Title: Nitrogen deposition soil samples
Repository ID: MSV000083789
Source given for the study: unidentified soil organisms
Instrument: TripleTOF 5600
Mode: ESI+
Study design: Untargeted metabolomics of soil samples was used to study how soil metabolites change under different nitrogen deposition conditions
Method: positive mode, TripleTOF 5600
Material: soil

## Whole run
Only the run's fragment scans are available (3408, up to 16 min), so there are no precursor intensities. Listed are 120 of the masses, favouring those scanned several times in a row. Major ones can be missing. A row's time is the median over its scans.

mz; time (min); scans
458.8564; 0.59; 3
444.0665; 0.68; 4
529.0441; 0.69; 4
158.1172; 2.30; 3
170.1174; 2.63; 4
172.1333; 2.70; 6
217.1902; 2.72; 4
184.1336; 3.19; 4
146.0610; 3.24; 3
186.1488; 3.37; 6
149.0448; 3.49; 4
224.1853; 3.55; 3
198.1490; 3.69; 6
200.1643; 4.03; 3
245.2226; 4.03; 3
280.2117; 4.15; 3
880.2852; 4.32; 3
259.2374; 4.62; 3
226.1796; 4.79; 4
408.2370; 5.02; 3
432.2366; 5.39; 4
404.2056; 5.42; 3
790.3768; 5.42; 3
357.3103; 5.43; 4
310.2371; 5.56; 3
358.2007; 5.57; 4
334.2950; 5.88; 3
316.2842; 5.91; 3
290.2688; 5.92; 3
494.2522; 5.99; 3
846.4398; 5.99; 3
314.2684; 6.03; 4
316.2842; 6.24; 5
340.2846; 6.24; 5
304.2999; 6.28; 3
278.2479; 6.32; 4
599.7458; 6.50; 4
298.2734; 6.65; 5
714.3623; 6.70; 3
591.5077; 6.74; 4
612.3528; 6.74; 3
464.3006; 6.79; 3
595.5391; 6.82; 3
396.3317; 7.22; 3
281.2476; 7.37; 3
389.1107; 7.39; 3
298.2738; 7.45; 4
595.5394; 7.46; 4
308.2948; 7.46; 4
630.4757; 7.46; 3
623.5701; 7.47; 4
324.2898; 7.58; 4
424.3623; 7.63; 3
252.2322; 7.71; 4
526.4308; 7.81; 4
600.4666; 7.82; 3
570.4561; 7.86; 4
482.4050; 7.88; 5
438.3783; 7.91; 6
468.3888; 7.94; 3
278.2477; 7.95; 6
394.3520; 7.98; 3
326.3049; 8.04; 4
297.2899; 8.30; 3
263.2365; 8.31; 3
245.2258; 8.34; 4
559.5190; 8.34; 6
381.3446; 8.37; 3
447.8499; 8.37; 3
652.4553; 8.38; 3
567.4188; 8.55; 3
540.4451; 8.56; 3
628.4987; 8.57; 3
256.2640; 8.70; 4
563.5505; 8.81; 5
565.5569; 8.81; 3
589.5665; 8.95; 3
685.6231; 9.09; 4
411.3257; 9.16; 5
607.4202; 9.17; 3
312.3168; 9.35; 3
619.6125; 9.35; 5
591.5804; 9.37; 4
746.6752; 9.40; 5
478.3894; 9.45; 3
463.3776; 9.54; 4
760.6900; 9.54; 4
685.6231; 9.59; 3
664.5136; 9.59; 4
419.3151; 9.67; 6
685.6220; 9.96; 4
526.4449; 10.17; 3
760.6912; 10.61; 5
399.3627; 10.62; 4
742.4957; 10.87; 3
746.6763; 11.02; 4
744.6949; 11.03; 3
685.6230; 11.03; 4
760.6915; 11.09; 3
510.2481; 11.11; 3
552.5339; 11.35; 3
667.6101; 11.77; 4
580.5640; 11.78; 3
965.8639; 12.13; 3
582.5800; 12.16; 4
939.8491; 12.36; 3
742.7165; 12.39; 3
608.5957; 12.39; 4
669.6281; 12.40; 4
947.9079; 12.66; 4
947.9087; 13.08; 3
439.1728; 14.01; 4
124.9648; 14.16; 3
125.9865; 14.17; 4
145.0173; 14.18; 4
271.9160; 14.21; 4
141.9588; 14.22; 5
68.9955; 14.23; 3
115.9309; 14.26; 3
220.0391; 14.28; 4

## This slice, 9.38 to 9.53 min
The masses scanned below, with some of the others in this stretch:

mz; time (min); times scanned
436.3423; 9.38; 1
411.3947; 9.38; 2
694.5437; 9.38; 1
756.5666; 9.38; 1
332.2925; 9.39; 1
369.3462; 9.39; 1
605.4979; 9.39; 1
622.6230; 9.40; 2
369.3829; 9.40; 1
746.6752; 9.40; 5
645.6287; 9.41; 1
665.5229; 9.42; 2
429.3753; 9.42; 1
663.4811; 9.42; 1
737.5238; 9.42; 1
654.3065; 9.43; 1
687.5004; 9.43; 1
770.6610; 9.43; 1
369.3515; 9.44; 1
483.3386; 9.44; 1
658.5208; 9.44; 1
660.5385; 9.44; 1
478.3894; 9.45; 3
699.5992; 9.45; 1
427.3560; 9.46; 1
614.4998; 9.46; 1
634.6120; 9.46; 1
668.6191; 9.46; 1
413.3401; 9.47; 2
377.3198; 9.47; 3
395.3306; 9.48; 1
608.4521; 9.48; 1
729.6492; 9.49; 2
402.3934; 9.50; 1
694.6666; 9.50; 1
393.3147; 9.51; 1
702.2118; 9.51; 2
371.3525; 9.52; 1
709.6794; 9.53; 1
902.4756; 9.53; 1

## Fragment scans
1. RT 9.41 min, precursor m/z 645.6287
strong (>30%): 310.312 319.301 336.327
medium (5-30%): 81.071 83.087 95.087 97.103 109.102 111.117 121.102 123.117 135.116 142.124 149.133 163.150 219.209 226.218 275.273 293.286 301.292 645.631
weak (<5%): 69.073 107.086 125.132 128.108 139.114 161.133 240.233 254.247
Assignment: [M+H]+ of C42H80N2O2; a weak lead is N-[6-[[(Z)-octadec-9-enoyl]amino]hexyl]octadec-9-enamide, CCCCCCCCC=CCCCCCCCC(=O)NCCCCCCNC(=O)CCCCCCCC=CCCCCCCCC or something close to it. This scan alone may not settle the call.
Peak assignments:
- 645.631: C42H81N2O2+ (precursor)
- 336.327: C22H42NO+
- 319.301: C22H39O+
- 310.312: C20H40NO+
- 275.273: C20H35+
- 254.247: C16H32NO+
- 240.233: C15H30NO+
- 226.218: C14H28NO+
- 161.133: C12H17+
- 149.133: C11H17+
- 135.116: C10H15+
- 128.108: C7H14NO+
- 125.132: C9H17+
- 123.117: C9H15+
- 121.102: C9H13+
- 111.117: C8H15+
- 109.102: C8H13+
- 107.086: C8H11+
- 83.087: C6H11+

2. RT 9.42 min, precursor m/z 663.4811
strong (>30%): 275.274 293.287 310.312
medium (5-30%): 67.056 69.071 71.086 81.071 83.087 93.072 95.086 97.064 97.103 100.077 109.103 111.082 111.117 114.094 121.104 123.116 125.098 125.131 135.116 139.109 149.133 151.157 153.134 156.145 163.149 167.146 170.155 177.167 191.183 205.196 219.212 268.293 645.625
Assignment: By mass alone: 170.155 C10H20NO+, 163.149 C12H19+, 149.133 C11H17+, 111.117 C8H15+, 111.082 C7H11O+, 95.086 C7H11+, 81.071 C6H9+, 71.086 C5H11+. No confident formula. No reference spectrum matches.

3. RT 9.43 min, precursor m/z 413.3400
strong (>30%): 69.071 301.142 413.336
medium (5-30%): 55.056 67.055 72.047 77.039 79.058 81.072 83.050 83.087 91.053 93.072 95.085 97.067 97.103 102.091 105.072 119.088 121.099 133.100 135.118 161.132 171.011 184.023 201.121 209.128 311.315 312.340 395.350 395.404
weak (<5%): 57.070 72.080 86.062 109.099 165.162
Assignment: Ion formula C28H45O2+; adduct and structure open. This scan alone may not settle the call.

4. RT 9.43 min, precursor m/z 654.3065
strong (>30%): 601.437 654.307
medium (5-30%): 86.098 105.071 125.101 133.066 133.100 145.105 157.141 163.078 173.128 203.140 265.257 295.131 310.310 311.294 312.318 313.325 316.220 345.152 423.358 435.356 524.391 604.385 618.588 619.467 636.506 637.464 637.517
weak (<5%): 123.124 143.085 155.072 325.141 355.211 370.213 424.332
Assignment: By mass alone: 105.071 C8H9+. No confident formula. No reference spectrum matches.

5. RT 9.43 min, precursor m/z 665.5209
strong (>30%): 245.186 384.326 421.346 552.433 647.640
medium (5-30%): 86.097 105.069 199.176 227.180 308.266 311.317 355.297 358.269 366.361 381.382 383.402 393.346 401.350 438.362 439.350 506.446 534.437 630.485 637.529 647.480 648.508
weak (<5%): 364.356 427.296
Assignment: Likely formula C37H68N4O6 ([M+H]+, ion C37H69N4O6+).
Peak assignments:
- 637.529: C36H69N4O5+ (loss of CO)
- 630.485: C37H64N3O5+ (loss of H2O + NH3)
- 552.433: C35H56N2O3+•
- 506.446: C34H56N3+
- 439.350: C20H47N4O6+
- 401.350: C21H45N4O3+
- 384.326: C26H42NO+
- 383.402: C24H51N2O+
- 381.382: C24H49N2O+
- 358.269: C18H36N3O4+
- 355.297: C20H39N2O3+
- 311.317: C18H39N4+
- 245.186: C12H25N2O3+
- 227.180: C17H23+
- 86.097: C5H12N+

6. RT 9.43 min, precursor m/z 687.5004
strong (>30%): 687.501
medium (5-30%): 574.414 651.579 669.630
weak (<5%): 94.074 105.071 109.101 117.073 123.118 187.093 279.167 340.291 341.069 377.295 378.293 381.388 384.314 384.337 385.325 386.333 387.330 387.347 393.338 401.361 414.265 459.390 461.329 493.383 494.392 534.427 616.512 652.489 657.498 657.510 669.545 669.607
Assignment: Appears at about the same time as scan 5, and the two masses fit one molecule, C37H68N4O6, as [M+H]+ there and [M+Na]+ here. The ion is then C37H68N4NaO6+.
Peak assignments:
- 687.501: C37H68N4NaO6+ (precursor)
- 657.498: C36H66N4NaO5+ (loss of CH2O)
- 574.414: C34H56NO6+
- 494.392: C26H53N3NaO4+
- 459.390: C24H51N4O4+
- 414.265: C23H37NNaO4+
- 393.338: C25H45O3+
- 384.314: C25H40N2O+•
- 109.101: C8H13+
- 105.071: C8H9+

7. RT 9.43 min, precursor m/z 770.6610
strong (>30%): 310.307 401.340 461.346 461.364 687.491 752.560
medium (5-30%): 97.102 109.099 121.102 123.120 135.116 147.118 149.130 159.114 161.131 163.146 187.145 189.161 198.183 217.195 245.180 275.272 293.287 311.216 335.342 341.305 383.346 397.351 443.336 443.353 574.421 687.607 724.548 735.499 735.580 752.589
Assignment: By mass alone: 147.118 C11H15+, 121.102 C9H13+, 97.102 C7H13+. No confident formula. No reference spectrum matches.

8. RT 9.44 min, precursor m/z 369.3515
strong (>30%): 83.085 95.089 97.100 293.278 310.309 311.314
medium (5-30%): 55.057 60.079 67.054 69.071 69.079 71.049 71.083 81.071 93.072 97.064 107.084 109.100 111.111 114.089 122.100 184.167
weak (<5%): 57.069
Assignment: By mass alone: 83.085 C6H11+, 81.071 C6H9+, 69.071 C5H9+, 67.054 C5H7+. No confident formula. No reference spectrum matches.

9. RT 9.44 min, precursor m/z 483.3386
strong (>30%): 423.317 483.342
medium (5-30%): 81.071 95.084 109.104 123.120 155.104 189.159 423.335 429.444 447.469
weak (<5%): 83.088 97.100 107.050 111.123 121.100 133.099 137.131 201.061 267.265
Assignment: Neutral losses: C2H4O2 to 423.317. By mass alone: 107.050 C7H7O+. No confident formula. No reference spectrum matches.

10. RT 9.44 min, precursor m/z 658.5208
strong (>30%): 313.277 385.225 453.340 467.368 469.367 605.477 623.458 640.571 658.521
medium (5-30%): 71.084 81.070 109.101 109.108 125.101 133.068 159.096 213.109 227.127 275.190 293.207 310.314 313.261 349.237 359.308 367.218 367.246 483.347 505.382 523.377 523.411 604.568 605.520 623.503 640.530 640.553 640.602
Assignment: By mass alone: 109.101 C8H13+, 81.070 C6H9+. No confident formula. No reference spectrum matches.

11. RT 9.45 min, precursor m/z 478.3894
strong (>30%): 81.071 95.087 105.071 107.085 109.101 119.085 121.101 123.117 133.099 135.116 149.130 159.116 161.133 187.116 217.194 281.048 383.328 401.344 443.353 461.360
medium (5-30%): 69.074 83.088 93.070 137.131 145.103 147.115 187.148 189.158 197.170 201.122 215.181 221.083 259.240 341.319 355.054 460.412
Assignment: Likely formula C29H48O4 ([M+NH4]+, ion C29H52NO4+).
Peak assignments:
- 461.360: C29H49O4+ (loss of NH3)
- 443.353: C29H47O3+ (loss of H2O + NH3)
- 401.344: C27H45O2+ (loss of C2H7NO2)
- 341.319: C25H41+
- 221.083: C12H13O4+
- 187.148: C14H19+
- 161.133: C12H17+
- 135.116: C10H15+
- 123.117: C9H15+
- 121.101: C9H13+
- 119.085: C9H11+
- 109.101: C8H13+
- 107.085: C8H11+
- 105.071: C8H9+
- 95.087: C7H11+
- 93.070: C7H9+
- 81.071: C6H9+

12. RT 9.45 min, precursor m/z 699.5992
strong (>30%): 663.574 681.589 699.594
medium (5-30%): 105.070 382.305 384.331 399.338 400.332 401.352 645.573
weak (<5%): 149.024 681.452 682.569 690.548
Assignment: Neutral losses: H2O to 681.589. By mass alone: 105.070 C8H9+. No confident formula. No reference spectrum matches.

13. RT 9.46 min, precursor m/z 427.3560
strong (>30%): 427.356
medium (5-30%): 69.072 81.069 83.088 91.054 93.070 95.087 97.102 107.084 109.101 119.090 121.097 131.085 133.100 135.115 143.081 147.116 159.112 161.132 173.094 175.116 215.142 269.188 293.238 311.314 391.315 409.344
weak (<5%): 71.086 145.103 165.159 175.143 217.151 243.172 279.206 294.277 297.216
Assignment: Tentative composition C29H47O2+. This scan alone may not settle the call.

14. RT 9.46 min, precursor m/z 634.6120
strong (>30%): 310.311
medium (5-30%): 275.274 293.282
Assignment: Candidate ion formulas, none certain: C41H80NO3+, score 0.77. Top candidate: [M+H]+ of C41H79NO3. If C41H80NO3+: fragments: 310.311 C20H40NO+, 275.274 C20H35+. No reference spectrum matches.

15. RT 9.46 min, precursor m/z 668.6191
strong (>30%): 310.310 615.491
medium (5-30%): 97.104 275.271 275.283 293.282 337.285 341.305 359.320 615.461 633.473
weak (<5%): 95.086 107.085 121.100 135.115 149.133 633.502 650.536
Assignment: Tentative composition C41H82NO5+. This scan alone may not settle the call.
Peak assignments:
- 341.305: C21H41O3+
- 310.310: C20H40NO+
- 149.133: C11H17+
- 107.085: C8H11+
- 95.086: C7H11+

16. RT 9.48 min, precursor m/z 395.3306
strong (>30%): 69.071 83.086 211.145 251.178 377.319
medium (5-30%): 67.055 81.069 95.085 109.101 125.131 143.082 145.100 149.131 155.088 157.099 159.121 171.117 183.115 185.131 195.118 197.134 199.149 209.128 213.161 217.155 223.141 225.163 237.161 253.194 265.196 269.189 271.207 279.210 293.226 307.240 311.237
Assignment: Likely formula C28H42O ([M+H]+, ion C28H43O+). Class: Steroids and steroid derivatives.
Structure candidates, most likely first:
- CC(C)C(C)C=CC(C)C1CC=C2C3=C(CCC21C)C1(C)CCC(O)CC1=CC3 as [M+H]+ (0.34)
- Cerevisterol, CC(C)C(C)C=CC(C)C1CCC2C3=CC(O)C4(O)CC(O)CCC4(C)C3CCC21C as [M+H-2H2O]+ (0.14)
- other (0.52)
Peak assignments:
- 377.319: C28H41+ (loss of H2O)
- 311.237: C22H31O+ (loss of C6H12)
- 293.226: C22H29+
- 279.210: C21H27+
- 271.207: C19H27O+
- 269.189: C19H25O+
- 265.196: C20H25+
- 225.163: C17H21+
- 199.149: C15H19+
- 197.134: C15H17+
- 195.118: C15H15+
- 171.117: C13H15+
- 109.101: C8H13+
- 95.085: C7H11+
- 83.086: C6H11+
- 81.069: C6H9+
- 69.071: C5H9+
- 67.055: C5H7+

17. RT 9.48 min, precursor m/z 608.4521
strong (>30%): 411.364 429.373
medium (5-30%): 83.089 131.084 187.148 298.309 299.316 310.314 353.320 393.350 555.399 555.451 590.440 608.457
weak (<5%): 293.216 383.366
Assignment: Tentative composition C35H62NO7+.
Peak assignments:
- 608.457: C35H62NO7+ (precursor)
- 590.440: C35H60NO6+ (loss of H2O)
- 429.373: C29H49O2+
- 411.364: C29H47O+
- 383.366: C28H47+
- 353.320: C26H41+
- 298.309: C19H40NO+
- 187.148: C14H19+

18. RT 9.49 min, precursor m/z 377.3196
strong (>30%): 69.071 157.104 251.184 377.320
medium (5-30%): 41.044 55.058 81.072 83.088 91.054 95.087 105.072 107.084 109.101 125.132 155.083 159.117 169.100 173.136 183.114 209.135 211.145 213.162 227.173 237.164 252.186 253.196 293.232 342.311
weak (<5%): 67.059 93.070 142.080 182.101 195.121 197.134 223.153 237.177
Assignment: Elutes with scan 16, and the two masses fit one molecule, C28H42O, as [M+H]+ there and [M+H-H2O]+ here. So this ion is probably C28H41+.

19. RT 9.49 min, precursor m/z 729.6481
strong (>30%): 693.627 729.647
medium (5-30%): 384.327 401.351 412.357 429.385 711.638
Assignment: Likely formula C46H84N2O4 ([M+H]+, ion C46H85N2O4+).
Peak assignments:
- 729.647: C46H85N2O4+ (precursor)
- 711.638: C46H83N2O3+ (loss of H2O)
- 693.627: C46H81N2O2+ (loss of 2 H2O)
- 429.385: C28H49N2O+
- 412.357: C28H46NO+
- 384.327: C26H42NO+

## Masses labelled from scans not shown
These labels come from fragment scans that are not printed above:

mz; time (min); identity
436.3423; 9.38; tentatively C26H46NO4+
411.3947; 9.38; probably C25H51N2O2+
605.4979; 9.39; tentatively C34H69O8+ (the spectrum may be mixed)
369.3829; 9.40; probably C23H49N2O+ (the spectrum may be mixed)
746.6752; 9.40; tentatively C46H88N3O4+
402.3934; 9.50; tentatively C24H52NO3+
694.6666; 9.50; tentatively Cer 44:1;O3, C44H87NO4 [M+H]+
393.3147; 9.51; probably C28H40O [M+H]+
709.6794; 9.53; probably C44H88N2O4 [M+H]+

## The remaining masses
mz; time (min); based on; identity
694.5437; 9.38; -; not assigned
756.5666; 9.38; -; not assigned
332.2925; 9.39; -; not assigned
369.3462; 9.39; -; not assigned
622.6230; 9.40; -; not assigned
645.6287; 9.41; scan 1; tentatively N-[6-[[(Z)-octadec-9-enoyl]amino]hexyl]octadec-9-enamide or an isomer, C42H80N2O2 [M+H]+, usually a lab contaminant
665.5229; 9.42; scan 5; probably C37H68N4O6 [M+H]+
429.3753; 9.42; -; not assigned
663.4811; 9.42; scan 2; not assigned
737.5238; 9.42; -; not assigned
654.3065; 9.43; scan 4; not assigned
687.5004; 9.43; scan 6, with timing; probably [M+Na]+ of the molecule that gives 665.5229 (C37H68N4O6)
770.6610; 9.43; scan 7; not assigned
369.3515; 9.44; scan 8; not assigned
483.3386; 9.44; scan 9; not assigned
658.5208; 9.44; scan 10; not assigned
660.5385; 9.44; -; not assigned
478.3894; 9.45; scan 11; probably C29H48O4 [M+NH4]+
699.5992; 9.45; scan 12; not assigned
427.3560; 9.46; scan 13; tentatively C29H47O2+
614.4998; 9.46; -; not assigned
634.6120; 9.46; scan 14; not assigned
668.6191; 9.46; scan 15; tentatively C41H82NO5+
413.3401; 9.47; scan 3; probably C28H45O2+
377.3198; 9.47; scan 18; probably C28H41+
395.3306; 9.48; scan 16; probably C28H42O [M+H]+
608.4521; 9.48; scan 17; tentatively C35H62NO7+
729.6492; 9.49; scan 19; probably C46H84N2O4 [M+H]+
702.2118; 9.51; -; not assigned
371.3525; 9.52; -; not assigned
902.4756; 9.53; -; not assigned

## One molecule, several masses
- At 9.42 min, 2 masses probably come from one molecule, C37H68N4O6: 665.5229 [M+H]+ and 687.5004 [M+Na]+.